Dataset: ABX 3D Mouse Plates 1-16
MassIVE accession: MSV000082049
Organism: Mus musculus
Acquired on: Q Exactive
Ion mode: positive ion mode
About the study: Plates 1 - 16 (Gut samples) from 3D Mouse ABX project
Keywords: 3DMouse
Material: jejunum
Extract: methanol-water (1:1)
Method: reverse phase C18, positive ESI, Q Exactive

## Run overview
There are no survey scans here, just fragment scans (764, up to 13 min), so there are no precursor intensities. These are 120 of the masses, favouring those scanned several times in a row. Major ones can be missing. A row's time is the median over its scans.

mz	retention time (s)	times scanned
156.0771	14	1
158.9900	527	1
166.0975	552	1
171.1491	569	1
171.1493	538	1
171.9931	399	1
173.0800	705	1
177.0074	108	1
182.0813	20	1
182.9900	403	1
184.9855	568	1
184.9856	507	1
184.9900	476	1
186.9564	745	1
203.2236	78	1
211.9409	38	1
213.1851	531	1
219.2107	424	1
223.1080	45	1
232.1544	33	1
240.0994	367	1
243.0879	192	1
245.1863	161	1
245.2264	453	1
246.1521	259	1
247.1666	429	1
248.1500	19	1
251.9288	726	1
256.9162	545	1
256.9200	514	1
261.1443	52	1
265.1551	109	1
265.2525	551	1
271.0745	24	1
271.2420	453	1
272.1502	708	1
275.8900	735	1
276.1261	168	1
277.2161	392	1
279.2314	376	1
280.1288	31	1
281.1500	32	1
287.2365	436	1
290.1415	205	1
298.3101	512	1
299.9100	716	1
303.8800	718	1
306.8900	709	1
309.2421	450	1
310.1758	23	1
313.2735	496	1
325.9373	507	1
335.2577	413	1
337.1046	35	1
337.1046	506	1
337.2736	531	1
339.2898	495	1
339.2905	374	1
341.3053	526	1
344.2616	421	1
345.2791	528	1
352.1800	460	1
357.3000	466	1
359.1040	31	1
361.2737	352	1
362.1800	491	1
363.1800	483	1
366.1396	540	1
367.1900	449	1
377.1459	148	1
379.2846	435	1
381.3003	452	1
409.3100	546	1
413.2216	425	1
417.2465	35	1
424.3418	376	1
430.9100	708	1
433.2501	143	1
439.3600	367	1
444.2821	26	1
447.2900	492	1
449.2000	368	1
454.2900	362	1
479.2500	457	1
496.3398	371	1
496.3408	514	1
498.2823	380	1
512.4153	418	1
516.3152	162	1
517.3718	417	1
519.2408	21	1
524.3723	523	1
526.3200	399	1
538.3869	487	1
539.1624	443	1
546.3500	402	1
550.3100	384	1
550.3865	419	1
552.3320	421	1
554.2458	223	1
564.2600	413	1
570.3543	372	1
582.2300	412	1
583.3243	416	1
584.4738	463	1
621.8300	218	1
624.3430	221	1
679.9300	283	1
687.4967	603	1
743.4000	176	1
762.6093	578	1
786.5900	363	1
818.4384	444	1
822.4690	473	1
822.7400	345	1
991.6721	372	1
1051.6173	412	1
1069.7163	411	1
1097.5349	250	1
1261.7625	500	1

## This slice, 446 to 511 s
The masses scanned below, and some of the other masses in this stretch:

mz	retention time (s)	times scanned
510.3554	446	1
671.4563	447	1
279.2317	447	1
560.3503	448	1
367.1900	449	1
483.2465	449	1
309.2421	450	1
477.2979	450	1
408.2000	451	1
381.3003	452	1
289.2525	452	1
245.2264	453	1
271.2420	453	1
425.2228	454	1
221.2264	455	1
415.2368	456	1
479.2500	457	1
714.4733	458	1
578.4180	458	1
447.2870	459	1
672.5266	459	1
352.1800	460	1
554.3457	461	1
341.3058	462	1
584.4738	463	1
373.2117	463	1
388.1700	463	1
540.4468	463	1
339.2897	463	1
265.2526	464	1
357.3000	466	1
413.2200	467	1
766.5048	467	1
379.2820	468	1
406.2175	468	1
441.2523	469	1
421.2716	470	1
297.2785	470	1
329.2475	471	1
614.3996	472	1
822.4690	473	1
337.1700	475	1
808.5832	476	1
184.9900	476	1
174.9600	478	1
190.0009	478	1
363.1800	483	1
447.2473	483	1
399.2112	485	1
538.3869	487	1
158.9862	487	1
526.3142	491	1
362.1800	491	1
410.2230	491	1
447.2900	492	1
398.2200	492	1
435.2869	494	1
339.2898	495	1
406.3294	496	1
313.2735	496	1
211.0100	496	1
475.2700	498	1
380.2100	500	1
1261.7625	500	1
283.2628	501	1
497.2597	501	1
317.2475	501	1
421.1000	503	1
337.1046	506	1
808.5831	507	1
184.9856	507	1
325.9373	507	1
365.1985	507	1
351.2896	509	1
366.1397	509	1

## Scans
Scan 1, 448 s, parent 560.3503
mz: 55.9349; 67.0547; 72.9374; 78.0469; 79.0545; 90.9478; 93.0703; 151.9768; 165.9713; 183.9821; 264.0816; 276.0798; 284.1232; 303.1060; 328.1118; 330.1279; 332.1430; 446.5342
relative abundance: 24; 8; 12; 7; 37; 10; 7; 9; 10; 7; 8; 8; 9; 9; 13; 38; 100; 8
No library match. No confident formula. By mass alone: 93.0703 C7H9+, 79.0545 C6H7+, 67.0547 C5H7+.

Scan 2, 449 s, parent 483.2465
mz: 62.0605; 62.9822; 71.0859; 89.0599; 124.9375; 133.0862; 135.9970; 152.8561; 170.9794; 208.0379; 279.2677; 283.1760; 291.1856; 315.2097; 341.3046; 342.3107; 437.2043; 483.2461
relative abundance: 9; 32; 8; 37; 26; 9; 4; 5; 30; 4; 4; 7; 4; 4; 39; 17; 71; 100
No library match. No confident formula. Precursor loses C2H6O to 437.2043. By mass alone: 133.0862 C6H13O3+, 89.0599 C4H9O2+, 71.0859 C5H11+, 62.0605 C2H8NO+.

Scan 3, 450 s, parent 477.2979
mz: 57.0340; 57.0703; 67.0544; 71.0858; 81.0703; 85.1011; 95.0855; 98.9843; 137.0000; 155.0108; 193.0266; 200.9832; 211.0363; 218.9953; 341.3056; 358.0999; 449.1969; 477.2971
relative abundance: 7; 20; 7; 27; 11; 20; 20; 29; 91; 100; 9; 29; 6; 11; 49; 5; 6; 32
Ion formula probably C24H46O7P+. This ion alone may not settle the call. (p = 0.67).
Annotated peaks:
  m/z 477.2971 C24H46O7P+ (precursor)
  m/z 341.3056 C21H41O3+
  m/z 211.0363 C6H12O6P+
  m/z 193.0266 C6H10O5P+
  m/z 155.0108 C3H8O5P+
  m/z 137.0000 C3H6O4P+
  m/z 98.9843 H4O4P+
  m/z 95.0855 C7H11+
  m/z 85.1011 C6H13+
  m/z 81.0703 C6H9+
  m/z 71.0858 C5H11+
  m/z 67.0544 C5H7+
  m/z 57.0703 C4H9+
  m/z 57.0340 C3H5O+

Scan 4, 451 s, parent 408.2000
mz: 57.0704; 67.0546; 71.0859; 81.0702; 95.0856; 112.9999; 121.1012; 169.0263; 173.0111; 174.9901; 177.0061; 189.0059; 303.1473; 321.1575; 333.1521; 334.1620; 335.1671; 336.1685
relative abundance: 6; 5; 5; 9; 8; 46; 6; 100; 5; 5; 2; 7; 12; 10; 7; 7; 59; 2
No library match. No confident formula. By mass alone: 121.1012 C9H13+, 95.0856 C7H11+, 81.0702 C6H9+, 71.0859 C5H11+, 67.0546 C5H7+, 57.0704 C4H9+.

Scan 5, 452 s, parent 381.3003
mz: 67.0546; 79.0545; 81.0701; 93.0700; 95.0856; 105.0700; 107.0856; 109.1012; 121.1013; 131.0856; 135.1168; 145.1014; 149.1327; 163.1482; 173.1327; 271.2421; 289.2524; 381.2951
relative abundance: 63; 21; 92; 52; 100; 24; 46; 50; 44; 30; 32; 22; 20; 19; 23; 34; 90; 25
Ion C23H41O4+, likely [M+H]+ of C23H40O4; structure open. (p = 0.97). Likely class: Glycerolipids.
Annotated peaks:
  m/z 289.2524 C20H33O+ (C3H8O3 lost)
  m/z 271.2421 C20H31+
  m/z 173.1327 C13H17+
  m/z 163.1482 C12H19+
  m/z 149.1327 C11H17+
  m/z 145.1014 C11H13+
  m/z 135.1168 C10H15+
  m/z 131.0856 C10H11+
  m/z 121.1013 C9H13+
  m/z 109.1012 C8H13+
  m/z 107.0856 C8H11+
  m/z 105.0700 C8H9+
  m/z 95.0856 C7H11+
  m/z 93.0700 C7H9+
  m/z 81.0701 C6H9+
  m/z 79.0545 C6H7+
  m/z 67.0546 C5H7+

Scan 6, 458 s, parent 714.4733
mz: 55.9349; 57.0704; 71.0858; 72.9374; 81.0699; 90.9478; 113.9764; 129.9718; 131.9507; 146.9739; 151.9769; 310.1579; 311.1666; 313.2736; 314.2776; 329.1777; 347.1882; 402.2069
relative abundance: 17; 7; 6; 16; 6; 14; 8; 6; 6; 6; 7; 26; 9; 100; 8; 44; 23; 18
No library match. No confident formula. By mass alone: 81.0699 C6H9+, 71.0858 C5H11+, 57.0704 C4H9+.

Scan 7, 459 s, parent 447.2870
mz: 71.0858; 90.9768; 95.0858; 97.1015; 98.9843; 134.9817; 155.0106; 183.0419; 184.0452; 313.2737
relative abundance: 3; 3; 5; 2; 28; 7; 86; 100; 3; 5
Ion formula probably C23H44O6P+. This ion alone may not settle the call. (p = 0.61).
Annotated peaks:
  m/z 313.2737 C19H37O3+
  m/z 183.0419 C5H12O5P+
  m/z 155.0106 C3H8O5P+
  m/z 98.9843 H4O4P+
  m/z 95.0858 C7H11+

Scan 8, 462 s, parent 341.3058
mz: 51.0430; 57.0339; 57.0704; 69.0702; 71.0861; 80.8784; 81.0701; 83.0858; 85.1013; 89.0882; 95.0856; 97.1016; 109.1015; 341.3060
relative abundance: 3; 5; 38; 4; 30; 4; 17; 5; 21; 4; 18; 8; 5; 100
Probably MG 18:0, C21H42O4, as [M+H-H2O]+. (p = 0.80).
Annotated peaks:
  m/z 341.3060 C21H41O3+ (precursor)
  m/z 109.1015 C8H13+
  m/z 97.1016 C7H13+
  m/z 95.0856 C7H11+
  m/z 85.1013 C6H13+
  m/z 83.0858 C6H11+
  m/z 81.0701 C6H9+
  m/z 71.0861 C5H11+
  m/z 69.0702 C5H9+
  m/z 57.0704 C4H9+
  m/z 57.0339 C3H5O+

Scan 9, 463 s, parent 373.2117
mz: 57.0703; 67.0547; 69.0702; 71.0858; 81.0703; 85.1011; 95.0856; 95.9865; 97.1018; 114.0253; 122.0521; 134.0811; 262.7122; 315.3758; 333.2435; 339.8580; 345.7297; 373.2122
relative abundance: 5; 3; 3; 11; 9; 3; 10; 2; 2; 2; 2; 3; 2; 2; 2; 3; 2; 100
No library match. Tentative formulas, best first: C21H29N2O4+, score 0.65. If C21H29N2O4+: peaks explained: 134.0811 C5H12NO3+, 97.1018 C7H13+, 95.0856 C7H11+, 85.1011 C6H13+, 81.0703 C6H9+, 71.0858 C5H11+, 69.0702 C5H9+, 67.0547 C5H7+, 57.0703 C4H9+.

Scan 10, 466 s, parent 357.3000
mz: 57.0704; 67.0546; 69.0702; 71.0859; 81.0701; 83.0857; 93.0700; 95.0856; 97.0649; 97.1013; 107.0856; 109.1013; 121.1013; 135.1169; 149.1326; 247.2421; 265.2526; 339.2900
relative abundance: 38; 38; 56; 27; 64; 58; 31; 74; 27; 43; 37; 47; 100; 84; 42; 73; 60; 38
A weak lead: MG 18:1, C21H40O4, [M+H]+. (p = 0.51).
Annotated peaks:
  m/z 339.2900 C21H39O3+ (H2O lost)
  m/z 265.2526 C18H33O+ (C3H8O3 lost)
  m/z 247.2421 C18H31+
  m/z 149.1326 C11H17+
  m/z 135.1169 C10H15+
  m/z 121.1013 C9H13+
  m/z 109.1013 C8H13+
  m/z 107.0856 C8H11+
  m/z 97.1013 C7H13+
  m/z 97.0649 C6H9O+
  m/z 95.0856 C7H11+
  m/z 93.0700 C7H9+
  m/z 83.0857 C6H11+
  m/z 81.0701 C6H9+
  m/z 71.0859 C5H11+
  m/z 69.0702 C5H9+
  m/z 67.0546 C5H7+
  m/z 57.0704 C4H9+

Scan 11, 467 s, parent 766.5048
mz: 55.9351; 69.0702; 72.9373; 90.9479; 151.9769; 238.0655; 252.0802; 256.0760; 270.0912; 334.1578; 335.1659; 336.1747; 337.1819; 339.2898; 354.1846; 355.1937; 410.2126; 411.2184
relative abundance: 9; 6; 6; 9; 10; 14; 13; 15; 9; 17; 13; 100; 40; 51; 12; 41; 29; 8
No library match. No confident formula. By mass alone: 69.0702 C5H9+.

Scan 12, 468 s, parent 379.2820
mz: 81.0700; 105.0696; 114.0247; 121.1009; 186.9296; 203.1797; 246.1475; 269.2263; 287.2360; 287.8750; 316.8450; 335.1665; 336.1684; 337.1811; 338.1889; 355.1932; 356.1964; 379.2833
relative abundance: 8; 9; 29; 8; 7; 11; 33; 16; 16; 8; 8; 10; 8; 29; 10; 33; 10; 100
Appears at about the same time as scan 10, and the two masses fit one molecule, C21H40O4, as [M+H]+ there and [M+Na]+ here. That would make the ion C21H40NaO4+.

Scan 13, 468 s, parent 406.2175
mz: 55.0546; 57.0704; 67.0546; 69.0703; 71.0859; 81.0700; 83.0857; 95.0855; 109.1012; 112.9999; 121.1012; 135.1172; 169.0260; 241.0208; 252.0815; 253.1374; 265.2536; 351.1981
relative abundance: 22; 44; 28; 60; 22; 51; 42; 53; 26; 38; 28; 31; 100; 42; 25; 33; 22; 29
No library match. No confident formula. By mass alone: 135.1172 C10H15+, 121.1012 C9H13+, 109.1012 C8H13+, 95.0855 C7H11+, 83.0857 C6H11+, 81.0700 C6H9+, 71.0859 C5H11+, 69.0703 C5H9+, 67.0546 C5H7+, 57.0704 C4H9+, 55.0546 C4H7+.

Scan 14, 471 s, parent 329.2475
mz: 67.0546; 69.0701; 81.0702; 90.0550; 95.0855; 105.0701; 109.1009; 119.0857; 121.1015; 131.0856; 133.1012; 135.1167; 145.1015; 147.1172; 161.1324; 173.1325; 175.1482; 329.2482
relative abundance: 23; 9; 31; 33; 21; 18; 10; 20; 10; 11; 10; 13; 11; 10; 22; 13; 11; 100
Ion formula C22H33O2+; adduct and structure open. (p = 1.00). Likely class: Fatty Acyls.
Annotated peaks:
  m/z 329.2482 C22H33O2+ (precursor)
  m/z 175.1482 C13H19+
  m/z 173.1325 C13H17+
  m/z 161.1324 C12H17+
  m/z 147.1172 C11H15+
  m/z 145.1015 C11H13+
  m/z 135.1167 C10H15+
  m/z 133.1012 C10H13+
  m/z 131.0856 C10H11+
  m/z 121.1015 C9H13+
  m/z 119.0857 C9H11+
  m/z 109.1009 C8H13+
  m/z 105.0701 C8H9+
  m/z 95.0855 C7H11+
  m/z 81.0702 C6H9+
  m/z 69.0701 C5H9+
  m/z 67.0546 C5H7+

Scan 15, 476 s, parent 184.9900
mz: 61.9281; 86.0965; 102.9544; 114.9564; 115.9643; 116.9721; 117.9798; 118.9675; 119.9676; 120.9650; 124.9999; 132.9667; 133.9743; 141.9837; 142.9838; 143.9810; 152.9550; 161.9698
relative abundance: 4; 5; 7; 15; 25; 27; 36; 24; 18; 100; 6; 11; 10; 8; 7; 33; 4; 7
Likely inorganic or metal-containing ion. (p = 0.80)

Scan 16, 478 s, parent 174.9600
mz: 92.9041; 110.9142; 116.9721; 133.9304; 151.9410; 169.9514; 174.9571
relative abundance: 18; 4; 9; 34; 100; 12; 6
Likely inorganic or metal-containing ion. (p = 0.80)

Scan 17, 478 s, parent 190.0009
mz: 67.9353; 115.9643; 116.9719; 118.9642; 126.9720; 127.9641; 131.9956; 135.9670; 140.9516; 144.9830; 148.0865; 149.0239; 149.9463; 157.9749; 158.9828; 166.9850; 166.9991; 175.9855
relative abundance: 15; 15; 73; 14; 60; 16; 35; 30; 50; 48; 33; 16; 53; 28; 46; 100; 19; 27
Likely inorganic or metal-containing ion. (p = 0.80)

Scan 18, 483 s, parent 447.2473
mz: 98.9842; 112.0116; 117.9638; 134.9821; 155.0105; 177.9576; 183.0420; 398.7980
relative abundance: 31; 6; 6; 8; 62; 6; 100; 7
Tentatively CCCCCCCCCCCCCCCC(=O)OCC(O)COP(=O)(O)OC or a related isomer (C20H41O7P, [M+Na]+). (p = 0.54). Likely class: Glycerophospholipids. This scan alone may not settle the call.
Annotated peaks:
  m/z 134.9821 CH5NaO4P+

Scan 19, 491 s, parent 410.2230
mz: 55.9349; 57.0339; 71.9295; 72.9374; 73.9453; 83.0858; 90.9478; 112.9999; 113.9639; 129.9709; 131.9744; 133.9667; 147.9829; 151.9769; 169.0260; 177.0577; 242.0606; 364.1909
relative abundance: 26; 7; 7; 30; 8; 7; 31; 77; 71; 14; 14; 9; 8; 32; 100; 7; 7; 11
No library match. No confident formula. By mass alone: 83.0858 C6H11+, 57.0339 C3H5O+.

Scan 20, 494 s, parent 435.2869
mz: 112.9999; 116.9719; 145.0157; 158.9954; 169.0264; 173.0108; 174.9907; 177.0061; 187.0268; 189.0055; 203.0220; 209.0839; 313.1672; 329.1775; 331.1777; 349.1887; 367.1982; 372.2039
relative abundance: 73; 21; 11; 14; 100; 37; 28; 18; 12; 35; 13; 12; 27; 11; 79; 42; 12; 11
Ion formula C22H44O6P+; adduct and structure open. This scan alone may not settle the call. Some main peaks are unassigned, so the spectrum may be mixed.

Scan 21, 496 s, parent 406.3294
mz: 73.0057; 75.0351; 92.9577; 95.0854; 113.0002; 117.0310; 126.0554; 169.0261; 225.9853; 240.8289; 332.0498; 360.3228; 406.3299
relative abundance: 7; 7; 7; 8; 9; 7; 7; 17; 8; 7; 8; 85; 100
Ion formula probably C23H45NNaO3+. (p = 0.56).
Annotated peaks:
  m/z 406.3299 C23H45NNaO3+ (precursor)
  m/z 360.3228 C22H43NNaO+ (CH2O2 lost)
  m/z 126.0554 C6H8NO2+
  m/z 95.0854 C7H11+

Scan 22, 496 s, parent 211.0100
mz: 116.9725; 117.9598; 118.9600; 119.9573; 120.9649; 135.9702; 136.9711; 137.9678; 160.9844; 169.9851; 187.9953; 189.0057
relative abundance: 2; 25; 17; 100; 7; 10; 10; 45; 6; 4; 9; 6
Likely inorganic or metal-containing ion. (p = 0.80)

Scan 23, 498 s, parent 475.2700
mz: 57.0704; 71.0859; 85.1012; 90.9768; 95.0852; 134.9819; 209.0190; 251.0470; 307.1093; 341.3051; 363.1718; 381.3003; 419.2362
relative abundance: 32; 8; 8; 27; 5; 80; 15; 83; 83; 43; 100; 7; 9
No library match. No confident formula. By mass alone: 95.0852 C7H11+, 85.1012 C6H13+, 71.0859 C5H11+, 57.0704 C4H9+.

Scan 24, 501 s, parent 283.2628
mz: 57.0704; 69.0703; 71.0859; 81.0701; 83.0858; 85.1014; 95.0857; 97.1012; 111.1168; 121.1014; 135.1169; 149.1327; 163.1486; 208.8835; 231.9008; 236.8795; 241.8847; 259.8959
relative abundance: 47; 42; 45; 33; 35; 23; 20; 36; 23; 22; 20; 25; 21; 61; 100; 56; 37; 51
Ion formula probably C18H35O2+. (p = 0.76).
Annotated peaks:
  m/z 149.1327 C11H17+
  m/z 135.1169 C10H15+
  m/z 121.1014 C9H13+
  m/z 111.1168 C8H15+
  m/z 97.1012 C7H13+
  m/z 95.0857 C7H11+
  m/z 85.1014 C6H13+
  m/z 83.0858 C6H11+
  m/z 81.0701 C6H9+
  m/z 71.0859 C5H11+
  m/z 69.0703 C5H9+
  m/z 57.0704 C4H9+

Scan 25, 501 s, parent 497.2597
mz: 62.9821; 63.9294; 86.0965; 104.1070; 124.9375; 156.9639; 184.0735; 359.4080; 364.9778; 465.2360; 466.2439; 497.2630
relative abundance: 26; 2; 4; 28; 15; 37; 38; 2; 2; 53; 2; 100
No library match. No confident formula. By mass alone: 104.1070 C5H14NO+, 86.0965 C5H12N+.

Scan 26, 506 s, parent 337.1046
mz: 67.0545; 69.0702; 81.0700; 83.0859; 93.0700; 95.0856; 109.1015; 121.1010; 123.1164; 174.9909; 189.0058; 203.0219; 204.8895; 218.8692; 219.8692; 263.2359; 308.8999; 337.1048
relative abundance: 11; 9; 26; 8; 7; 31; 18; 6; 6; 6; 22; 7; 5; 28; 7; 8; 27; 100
Ion C18H18NaO5+, likely [M+Na]+ of C18H18O5; structure open. (p = 0.80).
Annotated peaks:
  m/z 337.1048 C18H18NaO5+ (precursor)
  m/z 121.1010 C9H13+
  m/z 109.1015 C8H13+
  m/z 95.0856 C7H11+
  m/z 93.0700 C7H9+
  m/z 83.0859 C6H11+
  m/z 81.0700 C6H9+
  m/z 69.0702 C5H9+
  m/z 67.0545 C5H7+

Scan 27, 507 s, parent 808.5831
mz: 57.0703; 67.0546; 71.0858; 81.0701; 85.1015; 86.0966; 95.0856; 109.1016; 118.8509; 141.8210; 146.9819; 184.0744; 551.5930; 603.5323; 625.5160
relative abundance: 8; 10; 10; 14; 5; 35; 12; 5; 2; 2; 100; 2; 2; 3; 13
Ion C44H84NNaO8P+, likely [M+Na]+ of C44H84NO8P; structure open. (p = 0.83). Likely class: Glycerophospholipids.
Annotated peaks:
  m/z 146.9819 C2H5NaO4P+
  m/z 109.1016 C8H13+
  m/z 95.0856 C7H11+
  m/z 86.0966 C5H12N+
  m/z 85.1015 C6H13+
  m/z 81.0701 C6H9+
  m/z 71.0858 C5H11+
  m/z 67.0546 C5H7+
  m/z 57.0703 C4H9+

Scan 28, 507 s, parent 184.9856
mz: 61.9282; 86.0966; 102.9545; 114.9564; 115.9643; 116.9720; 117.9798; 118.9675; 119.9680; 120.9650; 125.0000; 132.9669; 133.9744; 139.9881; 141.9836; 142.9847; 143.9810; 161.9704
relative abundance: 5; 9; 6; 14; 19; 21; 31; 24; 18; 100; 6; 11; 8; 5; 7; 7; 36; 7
Likely inorganic or metal-containing ion. (p = 0.80)

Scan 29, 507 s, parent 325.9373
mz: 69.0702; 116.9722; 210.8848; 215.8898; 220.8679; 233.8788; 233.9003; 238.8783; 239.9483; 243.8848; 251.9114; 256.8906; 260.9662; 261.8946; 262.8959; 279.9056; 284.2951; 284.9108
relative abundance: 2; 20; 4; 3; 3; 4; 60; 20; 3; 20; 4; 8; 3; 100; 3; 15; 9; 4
Likely inorganic or metal-containing ion. (p = 0.80)

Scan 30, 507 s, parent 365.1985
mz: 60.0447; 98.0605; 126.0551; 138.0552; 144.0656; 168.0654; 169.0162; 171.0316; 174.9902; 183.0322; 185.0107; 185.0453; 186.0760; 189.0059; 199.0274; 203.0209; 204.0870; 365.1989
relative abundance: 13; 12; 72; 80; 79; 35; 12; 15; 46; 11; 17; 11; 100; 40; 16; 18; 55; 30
Likely metal adduct ion. This scan alone may not settle the call. (p = 0.70)

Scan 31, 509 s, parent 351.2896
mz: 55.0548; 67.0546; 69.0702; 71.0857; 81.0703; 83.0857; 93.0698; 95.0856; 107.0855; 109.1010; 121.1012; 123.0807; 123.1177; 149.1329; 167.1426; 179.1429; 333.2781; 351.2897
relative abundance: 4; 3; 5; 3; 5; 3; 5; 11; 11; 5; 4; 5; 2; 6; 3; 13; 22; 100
Tentatively 3,4-Dimethyl-5-pentyl-2-furanundecanoic acid, CCCCCc1oc(CCCCCCCCCCC(=O)O)c(C)c1C or a related isomer (C22H38O3, [M+H]+). (p = 0.62).
Annotated peaks:
  m/z 351.2897 C22H39O3+ (precursor)
  m/z 333.2781 C22H37O2+ (H2O lost)
  m/z 179.1429 C12H19O+
  m/z 167.1426 C11H19O+
  m/z 149.1329 C11H17+
  m/z 123.1177 C9H15+
  m/z 123.0807 C8H11O+
  m/z 121.1012 C9H13+
  m/z 109.1010 C8H13+
  m/z 107.0855 C8H11+
  m/z 95.0856 C7H11+
  m/z 93.0698 C7H9+
  m/z 83.0857 C6H11+
  m/z 81.0703 C6H9+
  m/z 71.0857 C5H11+
  m/z 69.0702 C5H9+
  m/z 67.0546 C5H7+
  m/z 55.0548 C4H7+

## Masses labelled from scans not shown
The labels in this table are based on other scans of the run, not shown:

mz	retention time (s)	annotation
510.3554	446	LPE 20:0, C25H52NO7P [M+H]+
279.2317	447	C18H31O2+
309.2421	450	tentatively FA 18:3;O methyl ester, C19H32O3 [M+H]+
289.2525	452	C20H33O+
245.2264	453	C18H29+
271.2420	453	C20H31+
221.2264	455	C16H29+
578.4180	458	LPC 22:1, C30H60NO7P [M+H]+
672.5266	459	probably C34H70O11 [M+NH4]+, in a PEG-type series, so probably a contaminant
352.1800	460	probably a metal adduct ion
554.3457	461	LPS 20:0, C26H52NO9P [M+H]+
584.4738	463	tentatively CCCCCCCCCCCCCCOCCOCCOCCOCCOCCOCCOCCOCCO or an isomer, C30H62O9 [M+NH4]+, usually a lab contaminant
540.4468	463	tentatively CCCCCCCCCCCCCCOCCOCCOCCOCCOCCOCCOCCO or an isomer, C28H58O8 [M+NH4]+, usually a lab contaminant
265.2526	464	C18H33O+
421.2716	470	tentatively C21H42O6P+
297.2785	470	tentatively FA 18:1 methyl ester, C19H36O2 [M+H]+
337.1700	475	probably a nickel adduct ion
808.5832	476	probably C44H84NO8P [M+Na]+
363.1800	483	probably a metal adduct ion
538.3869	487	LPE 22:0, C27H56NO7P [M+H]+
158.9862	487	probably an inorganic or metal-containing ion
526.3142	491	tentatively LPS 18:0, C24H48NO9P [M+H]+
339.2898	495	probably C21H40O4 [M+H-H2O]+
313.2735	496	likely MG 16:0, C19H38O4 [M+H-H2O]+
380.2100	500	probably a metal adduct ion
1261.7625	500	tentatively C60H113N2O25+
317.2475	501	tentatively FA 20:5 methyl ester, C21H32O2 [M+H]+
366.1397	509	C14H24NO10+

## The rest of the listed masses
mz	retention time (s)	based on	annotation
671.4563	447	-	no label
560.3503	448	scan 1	no label
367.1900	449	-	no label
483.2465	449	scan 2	no label
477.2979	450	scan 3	tentatively C24H46O7P+
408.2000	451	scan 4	no label
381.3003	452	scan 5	probably C23H40O4 [M+H]+
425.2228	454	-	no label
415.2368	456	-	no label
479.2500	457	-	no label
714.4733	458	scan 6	no label
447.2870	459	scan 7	tentatively C23H44O6P+
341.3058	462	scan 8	likely MG 18:0, C21H42O4 [M+H-H2O]+
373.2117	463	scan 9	no label
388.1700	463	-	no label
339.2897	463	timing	probably [M+H-H2O]+ of the molecule that gives 357.3000 (tentatively MG 18:1)
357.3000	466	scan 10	tentatively MG 18:1, C21H40O4 [M+H]+
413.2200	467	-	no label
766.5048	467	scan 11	no label
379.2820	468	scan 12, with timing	probably [M+Na]+ of the molecule that gives 357.3000 (tentatively MG 18:1)
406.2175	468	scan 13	no label
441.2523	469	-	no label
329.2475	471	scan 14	C22H33O2+
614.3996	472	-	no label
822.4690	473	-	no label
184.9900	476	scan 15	probably an inorganic or metal-containing ion
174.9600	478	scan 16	probably an inorganic or metal-containing ion
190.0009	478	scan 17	probably an inorganic or metal-containing ion
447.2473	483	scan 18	tentatively CCCCCCCCCCCCCCCC(=O)OCC(O)COP(=O)(O)OC or an isomer, C20H41O7P [M+Na]+
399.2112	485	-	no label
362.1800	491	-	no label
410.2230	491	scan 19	no label
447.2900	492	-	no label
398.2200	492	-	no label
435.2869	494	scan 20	probably C22H44O6P+ (the spectrum may be mixed)
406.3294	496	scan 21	tentatively C23H45NNaO3+
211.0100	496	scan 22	probably an inorganic or metal-containing ion
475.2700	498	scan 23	no label
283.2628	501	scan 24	tentatively C18H35O2+
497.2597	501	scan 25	no label
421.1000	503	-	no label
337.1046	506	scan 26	probably C18H18O5 [M+Na]+
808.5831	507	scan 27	probably C44H84NO8P [M+Na]+
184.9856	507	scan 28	probably an inorganic or metal-containing ion
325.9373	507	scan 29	probably an inorganic or metal-containing ion
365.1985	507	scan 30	probably a metal adduct ion
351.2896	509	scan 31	tentatively 3,4-Dimethyl-5-pentyl-2-furanundecanoic acid or an isomer, C22H38O3 [M+H]+

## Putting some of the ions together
- At 466 s, 3 masses probably come from one molecule, tentatively MG 18:1 (C21H40O4): 357.3000 [M+H]+, 379.2820 [M+Na]+ and 339.2897 [M+H-H2O]+.